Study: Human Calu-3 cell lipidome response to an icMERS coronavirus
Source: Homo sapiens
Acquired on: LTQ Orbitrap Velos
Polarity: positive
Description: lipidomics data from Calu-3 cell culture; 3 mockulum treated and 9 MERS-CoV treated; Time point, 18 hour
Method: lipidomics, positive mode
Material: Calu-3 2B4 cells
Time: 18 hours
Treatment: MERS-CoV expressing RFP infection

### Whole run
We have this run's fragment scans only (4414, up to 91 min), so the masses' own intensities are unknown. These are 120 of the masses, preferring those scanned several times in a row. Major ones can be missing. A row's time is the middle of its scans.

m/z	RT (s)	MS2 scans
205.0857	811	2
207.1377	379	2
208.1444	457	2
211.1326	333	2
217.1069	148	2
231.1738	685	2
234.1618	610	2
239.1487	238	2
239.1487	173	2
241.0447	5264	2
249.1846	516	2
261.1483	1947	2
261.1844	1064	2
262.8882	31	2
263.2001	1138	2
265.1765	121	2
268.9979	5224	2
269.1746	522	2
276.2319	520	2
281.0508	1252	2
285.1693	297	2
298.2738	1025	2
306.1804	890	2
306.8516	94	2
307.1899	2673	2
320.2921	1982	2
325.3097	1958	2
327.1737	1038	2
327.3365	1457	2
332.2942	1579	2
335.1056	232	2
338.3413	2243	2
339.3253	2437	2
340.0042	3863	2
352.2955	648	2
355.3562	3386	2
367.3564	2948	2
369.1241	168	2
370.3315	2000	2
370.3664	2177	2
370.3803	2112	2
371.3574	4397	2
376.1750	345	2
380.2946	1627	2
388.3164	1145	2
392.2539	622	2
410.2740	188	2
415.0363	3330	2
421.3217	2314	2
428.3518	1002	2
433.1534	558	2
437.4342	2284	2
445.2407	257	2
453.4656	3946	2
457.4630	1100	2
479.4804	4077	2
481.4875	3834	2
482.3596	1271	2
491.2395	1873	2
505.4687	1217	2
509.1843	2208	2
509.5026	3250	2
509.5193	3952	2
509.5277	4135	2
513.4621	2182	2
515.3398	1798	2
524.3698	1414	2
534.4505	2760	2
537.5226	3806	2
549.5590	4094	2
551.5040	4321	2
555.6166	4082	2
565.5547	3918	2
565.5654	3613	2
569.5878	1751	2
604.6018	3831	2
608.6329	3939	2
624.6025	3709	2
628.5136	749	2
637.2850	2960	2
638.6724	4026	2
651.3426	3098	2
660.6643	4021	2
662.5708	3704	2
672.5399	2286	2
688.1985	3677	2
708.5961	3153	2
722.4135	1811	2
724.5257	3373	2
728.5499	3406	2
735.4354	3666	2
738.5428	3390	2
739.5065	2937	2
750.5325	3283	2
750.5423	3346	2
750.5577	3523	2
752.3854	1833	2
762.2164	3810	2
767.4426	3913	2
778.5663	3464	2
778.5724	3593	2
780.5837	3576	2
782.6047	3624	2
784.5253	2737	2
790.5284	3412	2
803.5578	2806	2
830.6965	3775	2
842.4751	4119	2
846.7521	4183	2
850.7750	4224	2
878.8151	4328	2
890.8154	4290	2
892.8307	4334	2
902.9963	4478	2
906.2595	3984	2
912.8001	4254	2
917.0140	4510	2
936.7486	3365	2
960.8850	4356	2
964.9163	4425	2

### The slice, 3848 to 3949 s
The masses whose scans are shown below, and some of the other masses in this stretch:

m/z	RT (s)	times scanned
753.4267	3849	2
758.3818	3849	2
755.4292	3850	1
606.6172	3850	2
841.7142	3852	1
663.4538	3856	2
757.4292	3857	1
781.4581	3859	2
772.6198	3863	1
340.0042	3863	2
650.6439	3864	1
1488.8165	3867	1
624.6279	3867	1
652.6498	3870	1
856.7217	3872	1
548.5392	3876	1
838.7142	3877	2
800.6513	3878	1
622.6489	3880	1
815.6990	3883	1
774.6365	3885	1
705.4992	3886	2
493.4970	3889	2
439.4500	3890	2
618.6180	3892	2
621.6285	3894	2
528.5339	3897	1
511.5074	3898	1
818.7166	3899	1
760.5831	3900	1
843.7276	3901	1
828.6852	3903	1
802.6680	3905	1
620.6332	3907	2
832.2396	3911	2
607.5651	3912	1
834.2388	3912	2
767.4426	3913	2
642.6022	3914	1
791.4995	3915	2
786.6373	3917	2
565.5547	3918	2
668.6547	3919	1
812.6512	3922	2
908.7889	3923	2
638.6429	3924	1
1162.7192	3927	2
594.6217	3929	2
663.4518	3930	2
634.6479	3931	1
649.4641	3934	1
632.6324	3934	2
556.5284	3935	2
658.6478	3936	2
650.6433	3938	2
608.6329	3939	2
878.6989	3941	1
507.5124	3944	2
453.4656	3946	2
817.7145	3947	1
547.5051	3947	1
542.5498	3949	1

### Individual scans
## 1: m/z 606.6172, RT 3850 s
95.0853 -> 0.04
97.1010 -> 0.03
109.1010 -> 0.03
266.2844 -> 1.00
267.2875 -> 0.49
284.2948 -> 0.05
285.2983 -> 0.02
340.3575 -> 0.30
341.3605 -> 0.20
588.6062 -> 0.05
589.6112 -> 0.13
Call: Likely formula C40H79NO2 ([M+H]+, ion C40H80NO2+).
Peak formulas, by exact mass:
- 266.2844 C18H36N+
- 284.2948 C18H38NO+
- 340.3575 C22H46NO+
- 588.6062 C40H78NO+ (H2O lost)

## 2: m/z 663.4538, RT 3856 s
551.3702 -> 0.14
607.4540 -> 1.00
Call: Ion formula C42H64O4P+; adduct and structure open. This scan alone may not settle the call. Some main peaks are unassigned, so the spectrum may be mixed.

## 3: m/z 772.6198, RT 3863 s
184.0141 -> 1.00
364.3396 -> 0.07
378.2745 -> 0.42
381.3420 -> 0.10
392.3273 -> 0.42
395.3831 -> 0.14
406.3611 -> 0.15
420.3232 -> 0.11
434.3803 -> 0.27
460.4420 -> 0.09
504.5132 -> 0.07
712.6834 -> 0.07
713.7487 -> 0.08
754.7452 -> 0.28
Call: Tentative composition C44H87NO7P+.

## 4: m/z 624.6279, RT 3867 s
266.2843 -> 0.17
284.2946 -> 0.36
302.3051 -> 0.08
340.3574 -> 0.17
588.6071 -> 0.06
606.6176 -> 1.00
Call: C40H81NO3, seen as [M+H]+: Cer 40:0;O2. Compound class: ceramide.
Peak formulas, by exact mass:
- 266.2843 C18H36N+
- 284.2946 C18H38NO+
- 302.3051 C18H40NO2+
- 340.3574 C22H46NO+
- 588.6071 C40H78NO+ (2 H2O lost)
- 606.6176 C40H80NO2+ (H2O lost)

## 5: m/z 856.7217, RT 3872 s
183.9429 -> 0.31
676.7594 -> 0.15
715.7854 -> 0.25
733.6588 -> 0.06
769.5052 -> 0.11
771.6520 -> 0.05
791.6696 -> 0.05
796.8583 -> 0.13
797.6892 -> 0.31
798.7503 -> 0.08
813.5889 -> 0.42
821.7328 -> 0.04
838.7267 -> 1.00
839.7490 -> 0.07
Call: Tentative composition C50H98NO9+. This scan alone may not settle the call. Some main peaks are unassigned, so the spectrum may be mixed.

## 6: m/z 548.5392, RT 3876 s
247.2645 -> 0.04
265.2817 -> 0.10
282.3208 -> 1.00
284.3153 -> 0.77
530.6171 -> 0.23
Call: Ion formula C36H70NO2+; adduct and structure open. This scan alone may not settle the call. Some main peaks are unassigned, so the spectrum may be mixed.

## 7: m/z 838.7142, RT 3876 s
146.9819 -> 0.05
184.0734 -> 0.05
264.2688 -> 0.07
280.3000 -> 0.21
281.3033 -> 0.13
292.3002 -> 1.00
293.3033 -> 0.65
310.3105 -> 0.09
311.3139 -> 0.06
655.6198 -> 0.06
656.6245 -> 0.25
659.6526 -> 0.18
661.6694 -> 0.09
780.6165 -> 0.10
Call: Tentatively the lipid HexCer 44:2;O2 (C50H95NO8, [M+H]+).
Peak formulas, by exact mass:
- 264.2688 C18H34N+
- 280.3000 C19H38N+
- 292.3002 C20H38N+
- 310.3105 C20H40NO+
- 656.6245 C48H80+•

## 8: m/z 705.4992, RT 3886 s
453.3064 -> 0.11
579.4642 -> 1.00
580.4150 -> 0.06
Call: Tentative composition C45H70O4P+. This scan alone may not settle the call.

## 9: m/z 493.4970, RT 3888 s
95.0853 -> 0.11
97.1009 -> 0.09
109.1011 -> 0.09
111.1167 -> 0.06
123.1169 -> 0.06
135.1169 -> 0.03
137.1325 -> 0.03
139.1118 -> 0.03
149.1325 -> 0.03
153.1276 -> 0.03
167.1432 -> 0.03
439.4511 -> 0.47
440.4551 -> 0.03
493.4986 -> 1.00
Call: Tentative composition C33H65O2+. This scan alone may not settle the call.
Peak formulas, by exact mass:
- 95.0853 C7H11+
- 97.1009 C7H13+
- 109.1011 C8H13+
- 111.1167 C8H15+
- 123.1169 C9H15+
- 135.1169 C10H15+
- 137.1325 C10H17+
- 139.1118 C9H15O+
- 149.1325 C11H17+
- 153.1276 C10H17O+
- 167.1432 C11H19O+
- 439.4511 C29H59O2+ (C4H6 lost)
- 493.4986 C33H65O2+ (precursor)

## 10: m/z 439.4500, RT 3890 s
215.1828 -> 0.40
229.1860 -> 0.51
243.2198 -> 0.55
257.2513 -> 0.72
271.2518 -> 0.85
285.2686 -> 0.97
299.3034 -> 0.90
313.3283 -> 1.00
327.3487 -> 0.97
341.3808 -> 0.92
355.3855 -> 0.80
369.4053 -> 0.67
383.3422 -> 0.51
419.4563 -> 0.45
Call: Ion formula C29H59O2+; adduct and structure open. This scan alone may not settle the call. Some main peaks are unassigned, so the spectrum may be mixed.

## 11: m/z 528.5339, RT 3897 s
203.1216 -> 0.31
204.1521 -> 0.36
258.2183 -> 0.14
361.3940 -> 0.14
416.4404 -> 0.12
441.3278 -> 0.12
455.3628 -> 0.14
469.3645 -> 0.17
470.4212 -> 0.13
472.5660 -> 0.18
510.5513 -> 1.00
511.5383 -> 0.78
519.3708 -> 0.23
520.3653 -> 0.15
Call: Tentative composition C33H70NO3+. This scan alone may not settle the call. Some main peaks are unassigned, so the spectrum may be mixed.

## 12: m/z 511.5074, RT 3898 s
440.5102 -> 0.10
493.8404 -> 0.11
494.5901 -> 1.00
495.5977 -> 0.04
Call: Ion formula C33H67O3+; adduct and structure open. This scan alone may not settle the call.

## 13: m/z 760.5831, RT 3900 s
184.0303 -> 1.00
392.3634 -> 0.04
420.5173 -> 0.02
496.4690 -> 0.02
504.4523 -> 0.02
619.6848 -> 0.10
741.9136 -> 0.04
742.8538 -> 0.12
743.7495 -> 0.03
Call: Tentative composition C42H83NO8P+. This scan alone may not settle the call.

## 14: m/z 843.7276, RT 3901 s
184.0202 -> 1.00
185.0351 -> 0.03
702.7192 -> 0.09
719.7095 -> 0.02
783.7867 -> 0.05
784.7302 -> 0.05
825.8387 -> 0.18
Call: Tentative composition C49H100N2O6P+. This scan alone may not settle the call.

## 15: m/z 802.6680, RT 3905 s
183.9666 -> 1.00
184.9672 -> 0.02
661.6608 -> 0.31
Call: Tentative composition C46H93NO7P+. This ion alone may not settle the call. Some main peaks are unassigned, so the spectrum may be mixed.

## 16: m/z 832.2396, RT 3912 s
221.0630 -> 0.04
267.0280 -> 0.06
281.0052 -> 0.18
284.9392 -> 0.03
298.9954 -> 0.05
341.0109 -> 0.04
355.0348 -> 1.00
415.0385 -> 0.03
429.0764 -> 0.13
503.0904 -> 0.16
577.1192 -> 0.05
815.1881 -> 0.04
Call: Likely siloxane background ion. This scan alone may not settle the call.

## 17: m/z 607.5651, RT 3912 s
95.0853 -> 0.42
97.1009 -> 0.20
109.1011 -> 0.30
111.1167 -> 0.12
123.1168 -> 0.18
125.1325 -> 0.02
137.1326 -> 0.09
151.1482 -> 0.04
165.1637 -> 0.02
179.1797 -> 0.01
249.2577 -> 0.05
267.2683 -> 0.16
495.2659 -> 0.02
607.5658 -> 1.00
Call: Ion formula C39H75O4+; adduct and structure open. Class: Glycerolipids.
Peak formulas, by exact mass:
- 95.0853 C7H11+
- 97.1009 C7H13+
- 109.1011 C8H13+
- 111.1167 C8H15+
- 123.1168 C9H15+
- 125.1325 C9H17+
- 137.1326 C10H17+
- 151.1482 C11H19+
- 165.1637 C12H21+
- 249.2577 C18H33+
- 267.2683 C18H35O+
- 607.5658 C39H75O4+ (precursor)

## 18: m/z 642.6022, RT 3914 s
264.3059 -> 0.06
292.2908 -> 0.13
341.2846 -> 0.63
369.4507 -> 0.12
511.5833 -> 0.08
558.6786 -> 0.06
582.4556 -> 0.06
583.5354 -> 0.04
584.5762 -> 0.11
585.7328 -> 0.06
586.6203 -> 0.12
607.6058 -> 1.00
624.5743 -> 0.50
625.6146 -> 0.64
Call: Tentative composition C39H80NO5+.

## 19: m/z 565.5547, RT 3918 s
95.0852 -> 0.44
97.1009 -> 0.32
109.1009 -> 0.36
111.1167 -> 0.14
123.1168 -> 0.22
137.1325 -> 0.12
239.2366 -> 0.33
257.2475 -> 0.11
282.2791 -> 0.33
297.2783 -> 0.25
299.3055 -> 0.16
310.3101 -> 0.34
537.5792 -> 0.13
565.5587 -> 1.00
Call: By mass alone: 137.1325 C10H17+, 123.1168 C9H15+, 111.1167 C8H15+, 109.1009 C8H13+, 97.1009 C7H13+, 95.0852 C7H11+. Formula: undetermined. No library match.

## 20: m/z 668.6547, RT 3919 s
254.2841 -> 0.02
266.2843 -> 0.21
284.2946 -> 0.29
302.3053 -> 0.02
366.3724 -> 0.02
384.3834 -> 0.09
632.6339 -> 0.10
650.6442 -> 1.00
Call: Likely formula C42H85NO4 ([M+H]+, ion C42H86NO4+). Class: Sphingolipids.
Peak formulas, by exact mass:
- 266.2843 C18H36N+
- 284.2946 C18H38NO+
- 384.3834 C24H50NO2+
- 632.6339 C42H82NO2+ (2 H2O lost)
- 650.6442 C42H84NO3+ (H2O lost)

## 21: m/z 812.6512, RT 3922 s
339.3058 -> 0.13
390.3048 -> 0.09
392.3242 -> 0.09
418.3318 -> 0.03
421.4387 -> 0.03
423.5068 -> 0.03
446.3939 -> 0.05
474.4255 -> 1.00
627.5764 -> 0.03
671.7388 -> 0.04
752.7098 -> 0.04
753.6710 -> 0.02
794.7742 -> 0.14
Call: Tentative composition C47H91NO7P+.

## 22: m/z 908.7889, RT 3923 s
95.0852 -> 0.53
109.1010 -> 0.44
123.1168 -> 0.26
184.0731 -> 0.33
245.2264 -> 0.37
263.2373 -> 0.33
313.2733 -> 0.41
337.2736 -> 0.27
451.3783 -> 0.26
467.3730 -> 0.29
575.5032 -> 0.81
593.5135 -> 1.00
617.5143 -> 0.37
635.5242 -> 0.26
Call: By mass alone: 123.1168 C9H15+, 109.1010 C8H13+, 95.0852 C7H11+. Formula: undetermined. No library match.

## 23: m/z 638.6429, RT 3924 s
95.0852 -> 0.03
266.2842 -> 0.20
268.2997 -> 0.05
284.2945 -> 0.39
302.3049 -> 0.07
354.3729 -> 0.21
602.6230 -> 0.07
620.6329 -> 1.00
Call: Probably Cer 41:0;O2, C41H83NO3, as [M+H]+.
Peak formulas, by exact mass:
- 266.2842 C18H36N+
- 268.2997 C18H38N+
- 284.2945 C18H38NO+
- 302.3049 C18H40NO2+
- 354.3729 C23H48NO+
- 602.6230 C41H80NO+ (2 H2O lost)
- 620.6329 C41H82NO2+ (H2O lost)

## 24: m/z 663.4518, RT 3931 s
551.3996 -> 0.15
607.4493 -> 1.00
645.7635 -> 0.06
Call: Ion formula C42H64O4P+; adduct and structure open. This scan alone may not settle the call. Some main peaks are unassigned, so the spectrum may be mixed.

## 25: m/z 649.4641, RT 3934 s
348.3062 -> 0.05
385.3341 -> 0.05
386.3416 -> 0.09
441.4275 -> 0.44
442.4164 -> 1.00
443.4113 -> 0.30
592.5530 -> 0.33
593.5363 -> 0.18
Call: Tentative composition C42H64O3P+. What was isolated is the M+2 isotope of that ion.

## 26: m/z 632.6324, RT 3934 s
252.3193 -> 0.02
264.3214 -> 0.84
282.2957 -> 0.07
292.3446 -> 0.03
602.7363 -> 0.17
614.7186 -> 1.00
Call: Tentative composition C42H82NO2+. This scan alone may not settle the call. Some main peaks are unassigned, so the spectrum may be mixed.

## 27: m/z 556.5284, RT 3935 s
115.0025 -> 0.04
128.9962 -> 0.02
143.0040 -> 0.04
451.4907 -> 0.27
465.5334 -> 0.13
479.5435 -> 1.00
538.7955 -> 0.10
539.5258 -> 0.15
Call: Tentative composition C34H70NO4+. This scan alone may not settle the call.

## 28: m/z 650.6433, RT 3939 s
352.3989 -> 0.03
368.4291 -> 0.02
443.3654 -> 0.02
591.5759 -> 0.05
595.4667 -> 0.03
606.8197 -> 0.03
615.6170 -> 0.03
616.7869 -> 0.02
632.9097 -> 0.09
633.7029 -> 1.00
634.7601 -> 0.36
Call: Likely inorganic or metal-containing ion.

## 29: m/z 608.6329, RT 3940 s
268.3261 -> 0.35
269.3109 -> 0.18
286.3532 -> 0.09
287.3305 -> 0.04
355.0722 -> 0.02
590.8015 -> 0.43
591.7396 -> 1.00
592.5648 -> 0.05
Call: Ion formula C40H82NO2+; adduct and structure open. This scan alone may not settle the call. Some main peaks are unassigned, so the spectrum may be mixed.

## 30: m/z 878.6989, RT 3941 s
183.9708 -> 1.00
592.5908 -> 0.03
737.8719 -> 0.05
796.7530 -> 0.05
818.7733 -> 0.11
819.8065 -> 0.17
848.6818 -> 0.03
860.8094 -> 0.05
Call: Tentative composition C52H97NO7P+. This scan alone may not settle the call. Some main peaks are unassigned, so the spectrum may be mixed.

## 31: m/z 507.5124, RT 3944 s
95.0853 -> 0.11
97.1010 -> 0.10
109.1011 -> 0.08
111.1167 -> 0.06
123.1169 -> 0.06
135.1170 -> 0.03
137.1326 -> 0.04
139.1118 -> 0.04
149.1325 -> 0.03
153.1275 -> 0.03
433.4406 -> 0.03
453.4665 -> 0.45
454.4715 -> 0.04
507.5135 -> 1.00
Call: Tentative composition C34H67O2+.
Peak formulas, by exact mass:
- 95.0853 C7H11+
- 97.1010 C7H13+
- 109.1011 C8H13+
- 111.1167 C8H15+
- 123.1169 C9H15+
- 135.1170 C10H15+
- 137.1326 C10H17+
- 139.1118 C9H15O+
- 149.1325 C11H17+
- 153.1275 C10H17O+
- 433.4406 C30H57O+ (C4H10O lost)
- 453.4665 C30H61O2+ (C4H6 lost)
- 507.5135 C34H67O2+ (precursor)

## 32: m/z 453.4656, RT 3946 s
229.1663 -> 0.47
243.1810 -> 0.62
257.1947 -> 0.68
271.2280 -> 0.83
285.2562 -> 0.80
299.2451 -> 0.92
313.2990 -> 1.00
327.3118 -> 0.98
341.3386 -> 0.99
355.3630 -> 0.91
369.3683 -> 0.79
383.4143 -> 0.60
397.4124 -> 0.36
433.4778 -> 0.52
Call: Tentative composition C30H61O2+. Some main peaks are unassigned, so the spectrum may be mixed.

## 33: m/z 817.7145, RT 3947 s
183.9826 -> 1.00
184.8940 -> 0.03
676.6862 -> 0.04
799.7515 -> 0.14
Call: Tentative composition C47H98N2O6P+. Some main peaks are unassigned, so the spectrum may be mixed.

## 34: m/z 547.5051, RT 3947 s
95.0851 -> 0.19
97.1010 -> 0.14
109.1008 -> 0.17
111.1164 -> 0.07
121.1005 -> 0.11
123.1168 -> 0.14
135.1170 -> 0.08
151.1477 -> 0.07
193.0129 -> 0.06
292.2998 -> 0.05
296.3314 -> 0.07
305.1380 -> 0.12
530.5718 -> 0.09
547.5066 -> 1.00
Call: Tentative composition C34H68NaO3+. This ion alone may not settle the call.
Peak formulas, by exact mass:
- 95.0851 C7H11+
- 97.1010 C7H13+
- 109.1008 C8H13+
- 111.1164 C8H15+
- 121.1005 C9H13+
- 123.1168 C9H15+
- 135.1170 C10H15+
- 151.1477 C11H19+
- 547.5066 C34H68NaO3+ (precursor)

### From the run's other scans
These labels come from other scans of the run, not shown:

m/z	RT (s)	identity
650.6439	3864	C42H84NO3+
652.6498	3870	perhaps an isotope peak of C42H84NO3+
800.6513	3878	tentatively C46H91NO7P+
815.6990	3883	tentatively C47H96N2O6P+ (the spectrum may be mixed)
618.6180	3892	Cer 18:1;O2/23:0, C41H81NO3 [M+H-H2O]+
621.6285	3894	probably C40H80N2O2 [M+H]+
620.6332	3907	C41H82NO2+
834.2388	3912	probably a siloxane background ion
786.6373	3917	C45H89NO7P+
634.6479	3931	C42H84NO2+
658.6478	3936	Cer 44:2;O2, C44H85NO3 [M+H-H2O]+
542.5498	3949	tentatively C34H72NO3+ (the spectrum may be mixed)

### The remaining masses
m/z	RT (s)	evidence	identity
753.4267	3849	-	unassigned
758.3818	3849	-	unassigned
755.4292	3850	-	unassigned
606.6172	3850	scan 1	probably C40H79NO2 [M+H]+
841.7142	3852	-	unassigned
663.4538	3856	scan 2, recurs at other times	probably C42H64O4P+ (the spectrum may be mixed) (perhaps background, or a peak's tail)
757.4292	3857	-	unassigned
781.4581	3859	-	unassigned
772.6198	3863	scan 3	tentatively C44H87NO7P+
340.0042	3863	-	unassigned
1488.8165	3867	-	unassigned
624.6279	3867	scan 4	putatively Cer 40:0;O2, C40H81NO3 [M+H]+
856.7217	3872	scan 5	tentatively C50H98NO9+ (the spectrum may be mixed)
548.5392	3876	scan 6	probably C36H70NO2+ (the spectrum may be mixed)
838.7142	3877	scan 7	tentatively HexCer 44:2;O2, C50H95NO8 [M+H]+
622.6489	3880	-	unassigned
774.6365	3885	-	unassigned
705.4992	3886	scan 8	tentatively C45H70O4P+
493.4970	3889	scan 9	tentatively C33H65O2+
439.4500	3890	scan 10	probably C29H59O2+ (the spectrum may be mixed)
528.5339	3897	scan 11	tentatively C33H70NO3+ (the spectrum may be mixed)
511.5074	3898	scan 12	probably C33H67O3+
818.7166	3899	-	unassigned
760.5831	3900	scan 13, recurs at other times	tentatively C42H83NO8P+ (perhaps background, or a peak's tail)
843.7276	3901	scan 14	tentatively C49H100N2O6P+
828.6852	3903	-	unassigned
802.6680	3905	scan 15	tentatively C46H93NO7P+ (the spectrum may be mixed)
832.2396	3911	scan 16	probably a siloxane background ion
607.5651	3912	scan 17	C39H75O4+
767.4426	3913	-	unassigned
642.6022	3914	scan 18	tentatively C39H80NO5+
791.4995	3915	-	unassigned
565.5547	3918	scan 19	unassigned
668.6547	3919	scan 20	probably C42H85NO4 [M+H]+
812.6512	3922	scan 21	tentatively C47H91NO7P+
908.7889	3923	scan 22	unassigned
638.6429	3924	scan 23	likely Cer 41:0;O2, C41H83NO3 [M+H]+
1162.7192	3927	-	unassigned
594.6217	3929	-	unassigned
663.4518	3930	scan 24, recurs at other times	probably C42H64O4P+ (the spectrum may be mixed) (perhaps background, or a peak's tail)
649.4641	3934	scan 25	perhaps an isotope peak of C42H64O3P+
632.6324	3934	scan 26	tentatively C42H82NO2+ (the spectrum may be mixed)
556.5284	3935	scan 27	tentatively C34H70NO4+
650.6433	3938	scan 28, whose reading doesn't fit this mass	unassigned
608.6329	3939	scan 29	probably C40H82NO2+ (the spectrum may be mixed)
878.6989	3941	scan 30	tentatively C52H97NO7P+ (the spectrum may be mixed)
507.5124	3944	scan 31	tentatively C34H67O2+
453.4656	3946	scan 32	tentatively C30H61O2+ (the spectrum may be mixed)
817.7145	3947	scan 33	tentatively C47H98N2O6P+ (the spectrum may be mixed)
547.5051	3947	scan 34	tentatively C34H68NaO3+